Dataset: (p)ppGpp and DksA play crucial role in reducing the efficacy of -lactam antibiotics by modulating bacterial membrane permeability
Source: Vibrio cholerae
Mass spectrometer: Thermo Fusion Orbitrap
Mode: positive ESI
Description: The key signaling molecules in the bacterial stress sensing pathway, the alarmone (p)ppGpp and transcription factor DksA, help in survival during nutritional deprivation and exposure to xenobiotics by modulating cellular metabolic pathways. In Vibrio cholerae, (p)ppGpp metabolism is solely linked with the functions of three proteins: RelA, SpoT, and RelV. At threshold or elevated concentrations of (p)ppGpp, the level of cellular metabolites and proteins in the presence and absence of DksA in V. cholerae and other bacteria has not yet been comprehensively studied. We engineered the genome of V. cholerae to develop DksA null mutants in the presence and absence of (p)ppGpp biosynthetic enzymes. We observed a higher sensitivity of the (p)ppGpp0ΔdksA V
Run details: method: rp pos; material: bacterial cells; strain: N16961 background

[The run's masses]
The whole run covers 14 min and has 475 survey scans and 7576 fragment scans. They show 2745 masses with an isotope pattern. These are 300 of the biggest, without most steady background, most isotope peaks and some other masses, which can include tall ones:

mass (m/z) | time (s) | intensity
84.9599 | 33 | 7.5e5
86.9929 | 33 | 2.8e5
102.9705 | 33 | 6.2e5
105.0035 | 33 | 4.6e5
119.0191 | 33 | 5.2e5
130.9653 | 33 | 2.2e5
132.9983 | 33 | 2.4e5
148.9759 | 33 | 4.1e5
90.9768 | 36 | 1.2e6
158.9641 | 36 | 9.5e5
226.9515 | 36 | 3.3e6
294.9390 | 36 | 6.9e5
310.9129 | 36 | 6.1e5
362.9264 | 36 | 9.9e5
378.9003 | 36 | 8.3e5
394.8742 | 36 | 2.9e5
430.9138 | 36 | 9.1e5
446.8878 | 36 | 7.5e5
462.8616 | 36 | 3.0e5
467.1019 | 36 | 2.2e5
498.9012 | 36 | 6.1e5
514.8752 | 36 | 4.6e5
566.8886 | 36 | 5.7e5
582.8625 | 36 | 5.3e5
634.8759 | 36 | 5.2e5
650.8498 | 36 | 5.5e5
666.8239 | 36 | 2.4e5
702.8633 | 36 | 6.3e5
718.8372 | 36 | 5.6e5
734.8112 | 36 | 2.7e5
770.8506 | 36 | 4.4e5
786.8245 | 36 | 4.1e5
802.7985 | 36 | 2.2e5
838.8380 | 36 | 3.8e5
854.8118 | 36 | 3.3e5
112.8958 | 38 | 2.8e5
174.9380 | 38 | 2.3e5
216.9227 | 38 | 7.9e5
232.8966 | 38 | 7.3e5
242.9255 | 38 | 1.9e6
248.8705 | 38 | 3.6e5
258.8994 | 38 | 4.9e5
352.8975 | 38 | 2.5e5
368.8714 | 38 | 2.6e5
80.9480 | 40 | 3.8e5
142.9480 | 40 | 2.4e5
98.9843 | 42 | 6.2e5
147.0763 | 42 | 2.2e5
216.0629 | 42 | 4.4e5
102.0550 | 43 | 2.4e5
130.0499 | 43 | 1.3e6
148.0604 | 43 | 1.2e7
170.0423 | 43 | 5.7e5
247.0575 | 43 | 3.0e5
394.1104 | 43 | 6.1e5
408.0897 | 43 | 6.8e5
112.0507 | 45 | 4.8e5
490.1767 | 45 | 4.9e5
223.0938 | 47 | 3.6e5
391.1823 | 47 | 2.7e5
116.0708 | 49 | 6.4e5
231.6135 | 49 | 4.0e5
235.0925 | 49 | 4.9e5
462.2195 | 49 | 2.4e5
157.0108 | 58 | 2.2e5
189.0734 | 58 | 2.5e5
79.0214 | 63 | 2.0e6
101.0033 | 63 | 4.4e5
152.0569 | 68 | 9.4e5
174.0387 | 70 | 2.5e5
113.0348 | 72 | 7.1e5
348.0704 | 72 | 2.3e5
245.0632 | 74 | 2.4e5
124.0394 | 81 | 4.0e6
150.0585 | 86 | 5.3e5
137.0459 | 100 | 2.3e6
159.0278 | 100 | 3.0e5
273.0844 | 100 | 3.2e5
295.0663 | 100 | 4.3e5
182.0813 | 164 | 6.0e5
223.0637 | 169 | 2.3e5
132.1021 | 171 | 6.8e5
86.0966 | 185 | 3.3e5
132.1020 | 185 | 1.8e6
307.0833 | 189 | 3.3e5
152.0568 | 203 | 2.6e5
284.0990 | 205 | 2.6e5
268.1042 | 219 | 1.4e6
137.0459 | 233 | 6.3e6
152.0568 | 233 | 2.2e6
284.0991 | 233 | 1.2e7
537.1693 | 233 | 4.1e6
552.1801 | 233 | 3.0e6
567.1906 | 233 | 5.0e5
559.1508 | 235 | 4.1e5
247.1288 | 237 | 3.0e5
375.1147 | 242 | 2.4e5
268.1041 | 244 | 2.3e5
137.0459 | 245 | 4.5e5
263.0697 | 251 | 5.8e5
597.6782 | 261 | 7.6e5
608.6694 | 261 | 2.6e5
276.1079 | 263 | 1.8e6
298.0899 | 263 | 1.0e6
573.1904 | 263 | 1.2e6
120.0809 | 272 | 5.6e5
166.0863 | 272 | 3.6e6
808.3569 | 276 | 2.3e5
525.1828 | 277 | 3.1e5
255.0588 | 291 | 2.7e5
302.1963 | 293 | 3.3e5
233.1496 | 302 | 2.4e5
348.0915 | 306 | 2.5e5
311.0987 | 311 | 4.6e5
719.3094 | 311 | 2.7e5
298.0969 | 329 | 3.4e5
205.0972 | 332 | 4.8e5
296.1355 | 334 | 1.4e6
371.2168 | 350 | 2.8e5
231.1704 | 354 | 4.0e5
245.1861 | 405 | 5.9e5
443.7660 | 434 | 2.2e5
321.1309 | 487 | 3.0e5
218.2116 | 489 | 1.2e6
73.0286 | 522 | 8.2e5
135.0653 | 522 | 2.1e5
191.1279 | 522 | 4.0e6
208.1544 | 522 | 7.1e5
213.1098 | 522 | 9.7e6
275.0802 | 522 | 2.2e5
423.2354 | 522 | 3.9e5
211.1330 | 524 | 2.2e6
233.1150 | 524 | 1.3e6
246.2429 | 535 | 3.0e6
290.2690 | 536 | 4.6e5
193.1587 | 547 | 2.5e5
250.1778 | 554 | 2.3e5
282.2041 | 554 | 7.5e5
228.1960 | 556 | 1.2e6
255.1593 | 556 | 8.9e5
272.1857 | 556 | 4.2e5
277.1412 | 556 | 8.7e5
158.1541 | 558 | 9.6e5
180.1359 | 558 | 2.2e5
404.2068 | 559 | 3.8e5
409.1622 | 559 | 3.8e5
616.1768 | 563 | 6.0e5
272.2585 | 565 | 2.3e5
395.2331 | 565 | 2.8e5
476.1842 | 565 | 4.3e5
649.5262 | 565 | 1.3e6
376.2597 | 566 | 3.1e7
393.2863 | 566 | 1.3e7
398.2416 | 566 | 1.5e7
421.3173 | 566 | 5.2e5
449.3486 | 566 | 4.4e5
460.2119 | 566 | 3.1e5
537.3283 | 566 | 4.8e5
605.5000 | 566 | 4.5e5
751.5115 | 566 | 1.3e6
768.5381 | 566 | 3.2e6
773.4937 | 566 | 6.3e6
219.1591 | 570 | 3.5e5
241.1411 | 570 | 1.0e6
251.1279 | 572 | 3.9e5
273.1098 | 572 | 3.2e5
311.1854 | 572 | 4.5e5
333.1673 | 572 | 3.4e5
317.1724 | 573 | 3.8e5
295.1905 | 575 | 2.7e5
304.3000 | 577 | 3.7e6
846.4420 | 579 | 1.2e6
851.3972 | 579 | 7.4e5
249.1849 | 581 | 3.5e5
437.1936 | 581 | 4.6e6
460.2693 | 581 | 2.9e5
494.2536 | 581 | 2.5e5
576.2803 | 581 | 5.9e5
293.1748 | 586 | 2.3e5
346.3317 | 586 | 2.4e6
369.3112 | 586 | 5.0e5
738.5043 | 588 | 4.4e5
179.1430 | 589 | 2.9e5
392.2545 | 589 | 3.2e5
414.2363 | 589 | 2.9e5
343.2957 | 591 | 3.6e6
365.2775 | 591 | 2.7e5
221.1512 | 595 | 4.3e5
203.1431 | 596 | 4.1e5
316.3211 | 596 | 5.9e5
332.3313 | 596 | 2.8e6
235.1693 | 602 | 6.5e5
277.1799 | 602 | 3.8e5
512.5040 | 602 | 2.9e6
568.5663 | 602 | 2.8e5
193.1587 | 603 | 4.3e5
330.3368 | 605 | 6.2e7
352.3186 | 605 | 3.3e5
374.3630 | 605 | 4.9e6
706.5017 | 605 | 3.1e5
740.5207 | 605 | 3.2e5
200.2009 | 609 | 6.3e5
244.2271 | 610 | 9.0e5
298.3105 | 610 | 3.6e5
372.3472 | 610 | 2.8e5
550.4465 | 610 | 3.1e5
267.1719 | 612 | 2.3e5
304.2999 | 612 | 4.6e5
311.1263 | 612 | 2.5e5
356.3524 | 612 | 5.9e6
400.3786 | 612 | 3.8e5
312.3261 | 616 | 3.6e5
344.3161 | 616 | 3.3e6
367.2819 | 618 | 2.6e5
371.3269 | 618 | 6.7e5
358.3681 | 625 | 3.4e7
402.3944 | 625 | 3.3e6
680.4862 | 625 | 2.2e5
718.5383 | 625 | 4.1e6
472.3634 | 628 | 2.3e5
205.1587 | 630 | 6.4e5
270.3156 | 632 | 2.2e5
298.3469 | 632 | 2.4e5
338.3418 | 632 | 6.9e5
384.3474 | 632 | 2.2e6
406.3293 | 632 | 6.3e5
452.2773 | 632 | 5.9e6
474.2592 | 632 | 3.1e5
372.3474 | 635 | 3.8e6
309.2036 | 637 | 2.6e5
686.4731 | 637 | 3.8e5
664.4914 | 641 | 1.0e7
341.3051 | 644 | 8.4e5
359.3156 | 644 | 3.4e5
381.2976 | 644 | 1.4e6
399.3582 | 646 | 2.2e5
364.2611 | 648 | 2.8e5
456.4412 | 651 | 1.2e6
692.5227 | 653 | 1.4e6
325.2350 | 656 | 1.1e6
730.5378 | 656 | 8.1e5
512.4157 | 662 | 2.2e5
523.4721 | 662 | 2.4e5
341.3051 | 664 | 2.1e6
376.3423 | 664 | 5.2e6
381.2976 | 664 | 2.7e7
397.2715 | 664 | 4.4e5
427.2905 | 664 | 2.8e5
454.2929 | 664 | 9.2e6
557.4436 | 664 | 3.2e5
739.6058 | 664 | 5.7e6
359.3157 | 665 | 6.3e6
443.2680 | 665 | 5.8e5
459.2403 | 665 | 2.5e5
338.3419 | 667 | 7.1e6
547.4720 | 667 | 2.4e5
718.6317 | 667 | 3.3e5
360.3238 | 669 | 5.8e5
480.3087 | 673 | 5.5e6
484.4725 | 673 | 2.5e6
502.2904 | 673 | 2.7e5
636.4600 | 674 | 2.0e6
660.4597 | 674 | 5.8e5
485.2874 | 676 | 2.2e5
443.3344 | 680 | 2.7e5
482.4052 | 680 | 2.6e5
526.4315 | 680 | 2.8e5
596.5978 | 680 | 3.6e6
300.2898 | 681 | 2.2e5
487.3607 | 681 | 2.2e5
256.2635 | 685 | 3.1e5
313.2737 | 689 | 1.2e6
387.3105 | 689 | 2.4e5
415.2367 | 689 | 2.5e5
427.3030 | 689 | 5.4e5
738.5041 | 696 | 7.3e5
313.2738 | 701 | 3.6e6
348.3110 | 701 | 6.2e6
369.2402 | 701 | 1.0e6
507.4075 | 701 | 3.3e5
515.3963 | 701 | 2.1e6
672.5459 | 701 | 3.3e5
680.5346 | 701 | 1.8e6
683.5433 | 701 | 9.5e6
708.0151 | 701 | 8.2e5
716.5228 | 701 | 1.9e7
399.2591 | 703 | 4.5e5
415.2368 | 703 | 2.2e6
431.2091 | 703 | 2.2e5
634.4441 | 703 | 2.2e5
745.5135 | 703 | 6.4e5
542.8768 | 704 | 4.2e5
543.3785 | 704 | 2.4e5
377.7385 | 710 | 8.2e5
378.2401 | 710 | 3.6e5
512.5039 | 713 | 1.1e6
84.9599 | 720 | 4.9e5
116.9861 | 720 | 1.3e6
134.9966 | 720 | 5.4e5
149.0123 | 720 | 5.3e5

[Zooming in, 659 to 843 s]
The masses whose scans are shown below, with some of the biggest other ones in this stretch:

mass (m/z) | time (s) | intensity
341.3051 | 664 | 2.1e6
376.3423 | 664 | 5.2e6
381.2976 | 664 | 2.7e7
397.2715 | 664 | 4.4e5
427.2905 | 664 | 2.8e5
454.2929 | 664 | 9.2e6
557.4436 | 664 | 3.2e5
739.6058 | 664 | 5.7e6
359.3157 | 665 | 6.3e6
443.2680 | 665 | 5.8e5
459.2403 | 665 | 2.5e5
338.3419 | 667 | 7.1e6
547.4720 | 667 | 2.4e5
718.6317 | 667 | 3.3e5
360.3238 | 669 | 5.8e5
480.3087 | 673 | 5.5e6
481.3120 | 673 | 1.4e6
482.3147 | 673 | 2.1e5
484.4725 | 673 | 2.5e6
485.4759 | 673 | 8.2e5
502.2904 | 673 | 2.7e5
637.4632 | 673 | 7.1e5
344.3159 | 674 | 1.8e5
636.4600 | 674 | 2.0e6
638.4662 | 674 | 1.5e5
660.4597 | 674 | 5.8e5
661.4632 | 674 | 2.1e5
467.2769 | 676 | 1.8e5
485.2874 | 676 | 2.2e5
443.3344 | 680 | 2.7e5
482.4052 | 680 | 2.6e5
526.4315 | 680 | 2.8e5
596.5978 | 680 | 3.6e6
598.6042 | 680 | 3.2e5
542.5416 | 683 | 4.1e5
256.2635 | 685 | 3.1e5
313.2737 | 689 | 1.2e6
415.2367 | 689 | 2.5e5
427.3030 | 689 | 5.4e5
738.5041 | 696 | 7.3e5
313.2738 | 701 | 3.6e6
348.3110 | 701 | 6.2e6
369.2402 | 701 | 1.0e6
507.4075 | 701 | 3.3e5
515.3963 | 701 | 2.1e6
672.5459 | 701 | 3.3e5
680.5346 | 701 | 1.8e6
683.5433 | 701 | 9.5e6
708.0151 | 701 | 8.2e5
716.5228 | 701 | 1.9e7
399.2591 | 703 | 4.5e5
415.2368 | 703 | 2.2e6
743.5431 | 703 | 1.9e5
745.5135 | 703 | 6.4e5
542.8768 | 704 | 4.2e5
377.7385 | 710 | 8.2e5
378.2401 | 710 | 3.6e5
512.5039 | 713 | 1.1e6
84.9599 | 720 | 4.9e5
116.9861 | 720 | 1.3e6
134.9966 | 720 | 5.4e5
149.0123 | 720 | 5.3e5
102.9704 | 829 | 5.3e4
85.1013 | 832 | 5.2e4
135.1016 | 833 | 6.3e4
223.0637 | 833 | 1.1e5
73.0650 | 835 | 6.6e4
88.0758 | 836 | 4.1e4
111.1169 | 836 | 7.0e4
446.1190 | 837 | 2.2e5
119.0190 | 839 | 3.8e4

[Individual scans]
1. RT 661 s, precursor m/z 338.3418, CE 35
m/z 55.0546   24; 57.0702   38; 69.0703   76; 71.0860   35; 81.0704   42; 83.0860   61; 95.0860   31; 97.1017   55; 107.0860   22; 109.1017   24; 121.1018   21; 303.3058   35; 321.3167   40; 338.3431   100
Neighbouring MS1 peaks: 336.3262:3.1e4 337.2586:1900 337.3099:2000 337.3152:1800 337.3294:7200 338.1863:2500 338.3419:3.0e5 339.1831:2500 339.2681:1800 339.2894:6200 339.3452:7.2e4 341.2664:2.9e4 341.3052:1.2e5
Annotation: FA 22:1 amide, C22H43NO, [M+H]+ (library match). The chain is known only by its carbons and double bonds. Belongs to fatty acid amide.

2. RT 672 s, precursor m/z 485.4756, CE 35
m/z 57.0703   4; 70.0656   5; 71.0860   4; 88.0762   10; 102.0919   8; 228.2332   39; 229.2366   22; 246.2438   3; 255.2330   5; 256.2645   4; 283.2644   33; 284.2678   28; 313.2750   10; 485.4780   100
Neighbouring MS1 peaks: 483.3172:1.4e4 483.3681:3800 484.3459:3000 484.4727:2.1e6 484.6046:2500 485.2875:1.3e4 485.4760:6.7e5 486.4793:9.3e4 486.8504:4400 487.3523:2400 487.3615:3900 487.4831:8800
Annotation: The ion is C30H62NO3+. What was isolated is the M+1 isotope of that ion. (p = 0.90)

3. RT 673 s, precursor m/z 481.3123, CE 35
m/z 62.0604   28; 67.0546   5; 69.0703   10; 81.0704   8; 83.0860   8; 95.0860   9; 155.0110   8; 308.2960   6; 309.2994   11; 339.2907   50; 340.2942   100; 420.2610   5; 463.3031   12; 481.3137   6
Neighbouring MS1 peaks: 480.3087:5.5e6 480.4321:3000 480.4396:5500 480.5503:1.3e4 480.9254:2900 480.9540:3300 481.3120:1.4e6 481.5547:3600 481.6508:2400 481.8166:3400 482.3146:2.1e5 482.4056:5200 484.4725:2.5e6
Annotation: The ion is C23H47NO7P+. What was isolated is the M+1 isotope of that ion.

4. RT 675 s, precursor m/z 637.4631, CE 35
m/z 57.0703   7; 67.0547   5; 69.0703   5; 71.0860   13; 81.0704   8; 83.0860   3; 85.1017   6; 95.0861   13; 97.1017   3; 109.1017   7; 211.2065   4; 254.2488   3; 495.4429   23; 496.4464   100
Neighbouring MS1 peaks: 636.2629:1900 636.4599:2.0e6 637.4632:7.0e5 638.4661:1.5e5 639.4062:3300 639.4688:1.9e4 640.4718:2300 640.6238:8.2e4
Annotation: The ion is C33H67NO8P+. What was isolated is the M+1 isotope of that ion.

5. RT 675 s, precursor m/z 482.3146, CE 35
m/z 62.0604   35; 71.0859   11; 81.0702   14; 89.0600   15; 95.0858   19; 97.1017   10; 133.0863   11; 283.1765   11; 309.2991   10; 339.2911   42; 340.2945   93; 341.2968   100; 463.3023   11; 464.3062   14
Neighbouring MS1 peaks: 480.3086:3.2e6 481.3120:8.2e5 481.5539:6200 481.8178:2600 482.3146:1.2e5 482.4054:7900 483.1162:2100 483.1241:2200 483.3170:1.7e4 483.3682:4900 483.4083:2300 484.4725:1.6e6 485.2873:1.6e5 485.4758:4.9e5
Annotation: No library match. No formula scored well. Precursor loses H2O to 464.3062, C2H8NO4P to 341.2968. Fragments with one fitting formula: 95.0858 C7H11+, 89.0600 C4H9O2+, 81.0702 C6H9+, 71.0859 C5H11+, 62.0604 C2H8NO+.

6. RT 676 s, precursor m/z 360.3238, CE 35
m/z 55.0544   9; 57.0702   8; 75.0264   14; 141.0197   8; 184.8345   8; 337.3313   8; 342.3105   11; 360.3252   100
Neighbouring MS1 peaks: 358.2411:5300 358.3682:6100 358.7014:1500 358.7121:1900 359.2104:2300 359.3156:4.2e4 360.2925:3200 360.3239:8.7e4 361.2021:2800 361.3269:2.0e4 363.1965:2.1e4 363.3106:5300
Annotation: This mass peaks at the same time as that of scan 1, and the two masses fit one molecule, C22H43NO, as [M+H]+ there and [M+Na]+ here. So this ion is probably C22H43NNaO+.

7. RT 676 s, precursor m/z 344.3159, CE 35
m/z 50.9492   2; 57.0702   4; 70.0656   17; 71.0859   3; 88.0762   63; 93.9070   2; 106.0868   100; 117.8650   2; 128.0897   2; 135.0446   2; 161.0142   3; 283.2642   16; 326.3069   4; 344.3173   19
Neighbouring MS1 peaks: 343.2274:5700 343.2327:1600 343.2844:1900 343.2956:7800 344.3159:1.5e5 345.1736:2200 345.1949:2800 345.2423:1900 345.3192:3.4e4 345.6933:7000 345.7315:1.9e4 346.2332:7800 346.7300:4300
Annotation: Likely N,N-bis(2-hydroxyethyl)hexadecanamide, CCCCCCCCCCCCCCCC(=O)N(CCO)CCO or a close isomer (C20H41NO3, [M+H]+). (p = 0.77) Class: Fatty Acyls.

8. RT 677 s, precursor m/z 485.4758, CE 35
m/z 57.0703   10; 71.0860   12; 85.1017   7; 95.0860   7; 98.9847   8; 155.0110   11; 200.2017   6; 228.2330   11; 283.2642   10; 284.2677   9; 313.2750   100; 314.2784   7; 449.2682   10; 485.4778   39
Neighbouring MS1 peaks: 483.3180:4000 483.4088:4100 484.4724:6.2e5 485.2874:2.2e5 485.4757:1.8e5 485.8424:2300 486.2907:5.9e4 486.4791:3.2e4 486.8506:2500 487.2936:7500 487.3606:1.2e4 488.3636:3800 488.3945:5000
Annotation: The ion is C30H62NO3+. What was isolated is the M+1 isotope of that ion. (p = 0.94) The spectrum may be mixed.

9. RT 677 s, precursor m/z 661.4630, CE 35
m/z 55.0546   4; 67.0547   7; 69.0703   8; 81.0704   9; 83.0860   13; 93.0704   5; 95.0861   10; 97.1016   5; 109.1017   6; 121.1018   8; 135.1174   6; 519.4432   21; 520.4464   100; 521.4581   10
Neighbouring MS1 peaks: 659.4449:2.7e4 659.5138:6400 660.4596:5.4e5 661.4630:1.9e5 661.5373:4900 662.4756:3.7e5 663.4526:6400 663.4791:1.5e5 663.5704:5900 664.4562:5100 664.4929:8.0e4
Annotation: The ion is C35H67NO8P+. What was isolated is the M+1 isotope of that ion.

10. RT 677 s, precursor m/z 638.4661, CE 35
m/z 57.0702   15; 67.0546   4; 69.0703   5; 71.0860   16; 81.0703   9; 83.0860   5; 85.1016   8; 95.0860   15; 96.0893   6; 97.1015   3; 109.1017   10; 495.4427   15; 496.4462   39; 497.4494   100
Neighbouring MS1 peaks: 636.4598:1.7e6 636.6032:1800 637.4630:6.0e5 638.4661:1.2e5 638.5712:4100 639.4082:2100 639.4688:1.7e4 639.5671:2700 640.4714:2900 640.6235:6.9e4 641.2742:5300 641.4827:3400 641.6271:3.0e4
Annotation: Best ion formula, uncertain: C33H67NO8P+. What was isolated is the M+2 isotope of that ion. (p = 0.74)

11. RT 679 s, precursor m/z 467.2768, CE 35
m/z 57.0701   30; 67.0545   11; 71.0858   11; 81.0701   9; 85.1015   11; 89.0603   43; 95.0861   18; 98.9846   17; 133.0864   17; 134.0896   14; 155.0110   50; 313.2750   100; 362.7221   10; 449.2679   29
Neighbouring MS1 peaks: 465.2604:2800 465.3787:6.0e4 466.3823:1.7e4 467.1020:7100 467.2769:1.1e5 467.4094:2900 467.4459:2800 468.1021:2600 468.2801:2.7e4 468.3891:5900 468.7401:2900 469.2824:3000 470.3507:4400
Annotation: Likely the lipid LPG 16:0 (C22H45O9P, [M+H-H2O]+). (p = 0.76)

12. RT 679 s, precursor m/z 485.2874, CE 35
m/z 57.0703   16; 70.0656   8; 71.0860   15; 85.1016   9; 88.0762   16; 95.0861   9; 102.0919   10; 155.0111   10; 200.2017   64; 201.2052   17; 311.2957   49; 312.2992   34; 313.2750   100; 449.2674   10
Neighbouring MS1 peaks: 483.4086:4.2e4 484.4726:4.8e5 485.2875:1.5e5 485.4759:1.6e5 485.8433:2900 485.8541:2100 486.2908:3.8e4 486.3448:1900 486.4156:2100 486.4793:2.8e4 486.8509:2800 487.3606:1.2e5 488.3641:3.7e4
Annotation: Comes out with scan 11, and the two masses fit one molecule, C22H45O9P, as [M+H-H2O]+ there and [M+H]+ here. Likely the lipid LPG 16:0 (C22H45O9P, [M+H]+). (p = 0.84) The spectrum may be mixed.

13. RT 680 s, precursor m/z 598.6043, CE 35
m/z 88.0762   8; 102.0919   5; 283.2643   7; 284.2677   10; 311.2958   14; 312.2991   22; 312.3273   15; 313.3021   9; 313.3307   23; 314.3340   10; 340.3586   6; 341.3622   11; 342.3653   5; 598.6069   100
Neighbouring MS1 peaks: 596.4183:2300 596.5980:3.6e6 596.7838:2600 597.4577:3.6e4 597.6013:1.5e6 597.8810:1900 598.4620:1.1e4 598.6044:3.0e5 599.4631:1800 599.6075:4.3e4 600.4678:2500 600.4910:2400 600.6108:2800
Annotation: Best ion formula, uncertain: C38H78NO3+. What was isolated is the M+2 isotope of that ion.

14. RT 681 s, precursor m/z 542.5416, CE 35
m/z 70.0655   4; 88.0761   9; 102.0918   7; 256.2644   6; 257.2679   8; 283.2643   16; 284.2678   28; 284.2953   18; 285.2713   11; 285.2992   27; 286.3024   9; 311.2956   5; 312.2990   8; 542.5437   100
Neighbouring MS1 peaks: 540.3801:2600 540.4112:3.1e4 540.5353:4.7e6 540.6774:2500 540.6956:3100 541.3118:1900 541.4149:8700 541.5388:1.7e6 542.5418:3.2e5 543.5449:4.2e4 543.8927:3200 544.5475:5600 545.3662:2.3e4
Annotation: Best ion formula, uncertain: C34H70NO3+. What was isolated is the M+2 isotope of that ion.

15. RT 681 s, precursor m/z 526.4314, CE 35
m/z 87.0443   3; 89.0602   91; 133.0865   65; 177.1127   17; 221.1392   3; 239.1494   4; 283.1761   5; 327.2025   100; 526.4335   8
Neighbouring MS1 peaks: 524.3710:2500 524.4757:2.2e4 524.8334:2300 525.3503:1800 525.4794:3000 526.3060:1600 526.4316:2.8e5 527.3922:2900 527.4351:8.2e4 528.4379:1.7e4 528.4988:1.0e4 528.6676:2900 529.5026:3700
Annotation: Likely formula C27H56O8 ([M+NH4]+, ion C27H60NO8+). (p = 0.89) Class: Organooxygen compounds.

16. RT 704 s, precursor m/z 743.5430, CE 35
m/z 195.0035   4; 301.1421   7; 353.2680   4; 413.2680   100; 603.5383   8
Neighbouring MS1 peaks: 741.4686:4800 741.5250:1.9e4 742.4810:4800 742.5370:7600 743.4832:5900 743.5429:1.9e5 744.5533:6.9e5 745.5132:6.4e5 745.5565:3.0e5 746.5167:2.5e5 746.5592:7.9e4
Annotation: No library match. No formula scored well.

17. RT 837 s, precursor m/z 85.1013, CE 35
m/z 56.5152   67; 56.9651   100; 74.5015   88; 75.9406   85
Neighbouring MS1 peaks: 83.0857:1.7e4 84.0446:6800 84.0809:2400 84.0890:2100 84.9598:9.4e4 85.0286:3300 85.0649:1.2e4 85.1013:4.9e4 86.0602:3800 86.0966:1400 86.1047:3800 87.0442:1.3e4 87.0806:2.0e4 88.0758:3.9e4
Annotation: The ion is C6H13+. This scan alone may not settle the call. Some main peaks are unassigned, so the spectrum may be mixed. The spectrum may be mixed.

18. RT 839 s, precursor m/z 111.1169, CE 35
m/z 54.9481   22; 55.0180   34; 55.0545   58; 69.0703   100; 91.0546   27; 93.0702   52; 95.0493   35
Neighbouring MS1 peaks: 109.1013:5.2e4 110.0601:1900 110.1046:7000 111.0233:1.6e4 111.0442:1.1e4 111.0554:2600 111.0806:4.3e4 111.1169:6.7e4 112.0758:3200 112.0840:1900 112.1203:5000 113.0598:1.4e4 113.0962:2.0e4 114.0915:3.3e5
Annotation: The ion is C8H15+. The spectrum may be mixed.

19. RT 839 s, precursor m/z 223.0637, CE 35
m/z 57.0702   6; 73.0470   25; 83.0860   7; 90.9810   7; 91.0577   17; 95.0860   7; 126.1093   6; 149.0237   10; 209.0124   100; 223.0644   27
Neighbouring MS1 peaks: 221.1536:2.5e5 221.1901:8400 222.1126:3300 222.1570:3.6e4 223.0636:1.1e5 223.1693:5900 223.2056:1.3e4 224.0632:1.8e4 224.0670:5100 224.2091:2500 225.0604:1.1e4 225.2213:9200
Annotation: Likely metal adduct ion. (p = 0.55)

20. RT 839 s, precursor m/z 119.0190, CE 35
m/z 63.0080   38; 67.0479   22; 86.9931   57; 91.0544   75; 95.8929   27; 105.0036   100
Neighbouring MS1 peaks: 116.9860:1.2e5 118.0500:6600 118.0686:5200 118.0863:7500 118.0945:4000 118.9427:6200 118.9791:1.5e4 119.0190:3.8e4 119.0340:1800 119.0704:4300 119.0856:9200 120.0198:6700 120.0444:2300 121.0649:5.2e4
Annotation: Reads as magnesium adduct ion (MgC2H7O4+). This scan alone may not settle the call. (p = 0.73)

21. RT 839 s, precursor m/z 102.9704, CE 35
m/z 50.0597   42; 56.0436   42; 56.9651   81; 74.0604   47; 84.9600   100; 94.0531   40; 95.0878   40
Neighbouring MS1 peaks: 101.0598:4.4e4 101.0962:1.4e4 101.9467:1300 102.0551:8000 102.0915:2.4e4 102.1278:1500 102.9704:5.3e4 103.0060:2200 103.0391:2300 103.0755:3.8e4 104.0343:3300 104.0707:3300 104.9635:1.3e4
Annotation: Likely inorganic or metal-containing ion. This scan alone may not settle the call. (p = 0.78)

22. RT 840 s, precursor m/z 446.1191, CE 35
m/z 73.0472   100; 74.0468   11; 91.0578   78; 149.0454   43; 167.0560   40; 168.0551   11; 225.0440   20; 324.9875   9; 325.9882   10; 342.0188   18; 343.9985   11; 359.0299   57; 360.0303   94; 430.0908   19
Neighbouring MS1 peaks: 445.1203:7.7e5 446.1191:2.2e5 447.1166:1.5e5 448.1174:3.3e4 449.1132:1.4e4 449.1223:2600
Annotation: Likely siloxane background ion. (p = 0.95)

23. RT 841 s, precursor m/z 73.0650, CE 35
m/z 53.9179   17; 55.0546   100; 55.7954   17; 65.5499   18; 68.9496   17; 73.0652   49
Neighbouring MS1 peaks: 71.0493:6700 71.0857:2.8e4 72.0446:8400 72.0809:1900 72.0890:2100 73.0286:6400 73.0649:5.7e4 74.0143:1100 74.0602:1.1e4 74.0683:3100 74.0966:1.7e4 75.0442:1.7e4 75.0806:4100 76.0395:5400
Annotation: The ion is C4H9O+. (p = 0.94).
Possible structures for C4H8O [M+H]+ (probability):
- 2-methylpropanal, CC(C)C=O (0.34)
- Butanone, CCC(C)=O (0.10)
- Butanal, CCCC=O (0.07)
- not listed (0.49)

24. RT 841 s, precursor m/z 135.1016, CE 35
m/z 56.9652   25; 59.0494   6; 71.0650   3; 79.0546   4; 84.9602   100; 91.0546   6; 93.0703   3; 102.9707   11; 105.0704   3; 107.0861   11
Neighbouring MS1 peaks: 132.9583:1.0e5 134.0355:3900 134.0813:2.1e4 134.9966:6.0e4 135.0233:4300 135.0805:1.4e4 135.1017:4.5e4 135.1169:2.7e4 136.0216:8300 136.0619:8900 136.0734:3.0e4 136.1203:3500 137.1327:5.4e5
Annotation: Best ion formula, uncertain: C6H15O3+. Some main peaks are unassigned, so the spectrum may be mixed. The spectrum may be mixed.

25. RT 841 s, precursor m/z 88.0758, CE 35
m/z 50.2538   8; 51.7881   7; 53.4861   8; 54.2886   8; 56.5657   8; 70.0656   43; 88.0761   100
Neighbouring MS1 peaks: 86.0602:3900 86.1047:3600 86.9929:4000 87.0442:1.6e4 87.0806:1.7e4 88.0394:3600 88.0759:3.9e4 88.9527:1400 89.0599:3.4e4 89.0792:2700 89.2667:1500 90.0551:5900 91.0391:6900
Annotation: Likely formula C4H9NO ([M+H]+, ion C4H10NO+). This scan alone may not settle the call. (p = 0.72).
Possible structures for C4H9NO [M+H]+ (probability):
- 2-(1-Aziridinyl)ethanol, OCCN1CC1 (0.24)
- 2-aminobut-3-en-2-ol, C=CC(C)(N)O (0.05)
- 1,2-dimethylaziridin-2-ol, CN1CC1(C)O (0.04)
- not listed (0.67)

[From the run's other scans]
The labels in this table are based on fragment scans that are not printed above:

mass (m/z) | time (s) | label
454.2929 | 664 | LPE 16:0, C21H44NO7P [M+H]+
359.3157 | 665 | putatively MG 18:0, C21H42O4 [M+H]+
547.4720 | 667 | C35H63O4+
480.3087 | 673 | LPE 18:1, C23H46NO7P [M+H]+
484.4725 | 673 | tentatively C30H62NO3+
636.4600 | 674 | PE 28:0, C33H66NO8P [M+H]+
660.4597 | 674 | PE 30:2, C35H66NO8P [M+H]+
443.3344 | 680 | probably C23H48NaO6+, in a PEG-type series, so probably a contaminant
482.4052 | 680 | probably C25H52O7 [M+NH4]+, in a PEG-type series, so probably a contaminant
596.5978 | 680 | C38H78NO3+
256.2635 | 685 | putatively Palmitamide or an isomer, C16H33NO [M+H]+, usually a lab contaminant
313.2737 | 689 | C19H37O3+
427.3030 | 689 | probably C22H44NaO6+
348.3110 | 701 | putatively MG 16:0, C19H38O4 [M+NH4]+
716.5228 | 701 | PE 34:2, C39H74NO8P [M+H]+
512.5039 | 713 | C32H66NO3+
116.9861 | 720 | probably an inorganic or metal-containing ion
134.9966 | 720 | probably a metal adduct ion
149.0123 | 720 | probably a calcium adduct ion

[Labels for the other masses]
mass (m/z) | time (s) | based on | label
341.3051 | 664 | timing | probably [M+H-H2O]+ of the molecule that gives 359.3157 (putatively MG 18:0)
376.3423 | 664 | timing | probably [M+NH4]+ of the molecule that gives 359.3157 (putatively MG 18:0)
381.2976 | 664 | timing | probably [M+Na]+ of the molecule that gives 359.3157 (putatively MG 18:0)
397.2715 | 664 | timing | probably [M+K]+ of the molecule that gives 359.3157 (putatively MG 18:0)
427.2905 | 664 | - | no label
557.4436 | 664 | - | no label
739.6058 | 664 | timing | probably [2M+Na]+ of the molecule that gives 359.3157 (putatively MG 18:0)
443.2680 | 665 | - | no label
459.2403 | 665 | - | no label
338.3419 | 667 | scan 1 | putatively FA 22:1 amide, C22H43NO [M+H]+, usually a lab contaminant
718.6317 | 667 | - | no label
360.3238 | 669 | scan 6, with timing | probably [M+Na]+ of the molecule that gives 338.3419 (putatively FA 22:1 amide), usually a lab contaminant
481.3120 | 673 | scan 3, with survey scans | probably an isotope peak of 480.3087
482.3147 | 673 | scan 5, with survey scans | probably an isotope peak of 480.3087
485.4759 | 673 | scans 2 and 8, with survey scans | probably an isotope peak of 484.4725
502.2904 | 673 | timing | probably [M+Na]+ of the molecule that gives 480.3087 (LPE 18:1)
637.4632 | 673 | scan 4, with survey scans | probably an isotope peak of 636.4600
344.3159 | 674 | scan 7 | likely N,N-bis(2-hydroxyethyl)hexadecanamide or an isomer, C20H41NO3 [M+H]+, usually a lab contaminant
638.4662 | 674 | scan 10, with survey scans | probably an isotope peak of 636.4600
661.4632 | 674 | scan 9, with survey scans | probably an isotope peak of 660.4597
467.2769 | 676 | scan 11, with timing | probably [M+H-H2O]+ of the molecule that gives 485.2874 (likely LPG 16:0)
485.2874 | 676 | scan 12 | likely LPG 16:0, C22H45O9P [M+H]+ (the spectrum may be mixed)
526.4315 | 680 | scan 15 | probably C27H56O8 [M+NH4]+, in a PEG-type series, so probably a contaminant
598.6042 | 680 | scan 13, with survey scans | probably an isotope peak of 596.5978
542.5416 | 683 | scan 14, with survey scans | probably an isotope peak of 540.5353
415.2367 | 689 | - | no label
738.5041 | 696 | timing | probably [M+Na]+ of the molecule that gives 716.5228 (PE 34:2)
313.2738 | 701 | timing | probably [M+H-H2O]+ of the molecule that gives 348.3110 (putatively MG 16:0)
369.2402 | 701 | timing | probably [M+K]+ of the molecule that gives 348.3110 (putatively MG 16:0)
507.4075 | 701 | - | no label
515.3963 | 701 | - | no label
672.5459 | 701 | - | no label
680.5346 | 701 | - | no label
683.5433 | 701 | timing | probably [2M+Na]+ of the molecule that gives 348.3110 (putatively MG 16:0)
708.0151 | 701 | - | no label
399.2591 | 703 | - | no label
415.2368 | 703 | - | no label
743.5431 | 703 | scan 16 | no label
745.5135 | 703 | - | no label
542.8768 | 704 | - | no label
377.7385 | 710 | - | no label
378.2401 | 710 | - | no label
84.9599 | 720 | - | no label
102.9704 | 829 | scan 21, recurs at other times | probably an inorganic or metal-containing ion (perhaps background, or a peak's tail)
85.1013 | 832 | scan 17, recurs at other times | probably C6H13+ (the spectrum may be mixed) (perhaps background, or a peak's tail)
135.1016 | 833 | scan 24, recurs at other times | tentatively C6H15O3+ (the spectrum may be mixed) (perhaps background, or a peak's tail)
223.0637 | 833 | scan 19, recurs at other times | probably a metal adduct ion (perhaps background, or a peak's tail)
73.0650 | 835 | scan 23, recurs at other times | C4H9O+ (perhaps background, or a peak's tail)
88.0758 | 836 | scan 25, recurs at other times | probably C4H9NO [M+H]+ (perhaps background, or a peak's tail)
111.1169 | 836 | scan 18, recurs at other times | probably C8H15+ (the spectrum may be mixed) (perhaps background, or a peak's tail)
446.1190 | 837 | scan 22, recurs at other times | probably a siloxane background ion (perhaps background, or a peak's tail)
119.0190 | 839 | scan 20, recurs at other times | probably a magnesium adduct ion (perhaps background, or a peak's tail)

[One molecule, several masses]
- At 665 s, 6 masses probably come from one molecule, putatively MG 18:0 (C21H42O4): 359.3157 [M+H]+, 381.2976 [M+Na]+, 376.3423 [M+NH4]+, 397.2715 [M+K]+, 341.3051 [M+H-H2O]+ and 739.6058 [2M+Na]+.
- At 667 s, 2 masses probably come from one molecule, putatively FA 22:1 amide (C22H43NO), usually a lab contaminant: 338.3419 [M+H]+ and 360.3238 [M+Na]+.
- At 673 s, 2 masses probably come from one molecule, LPE 18:1 (C23H46NO7P): 480.3087 [M+H]+ and 502.2904 [M+Na]+.
- At 676 s, 2 masses probably come from one molecule, likely LPG 16:0 (C22H45O9P): 485.2874 [M+H]+ and 467.2769 [M+H-H2O]+.
- At 701 s, 2 masses probably come from one molecule, PE 34:2 (C39H74NO8P): 716.5228 [M+H]+ and 738.5041 [M+Na]+.
- At 701 s, 4 masses probably come from one molecule, putatively MG 16:0 (C19H38O4): 348.3110 [M+NH4]+, 369.2402 [M+K]+, 313.2738 [M+H-H2O]+ and 683.5433 [2M+Na]+.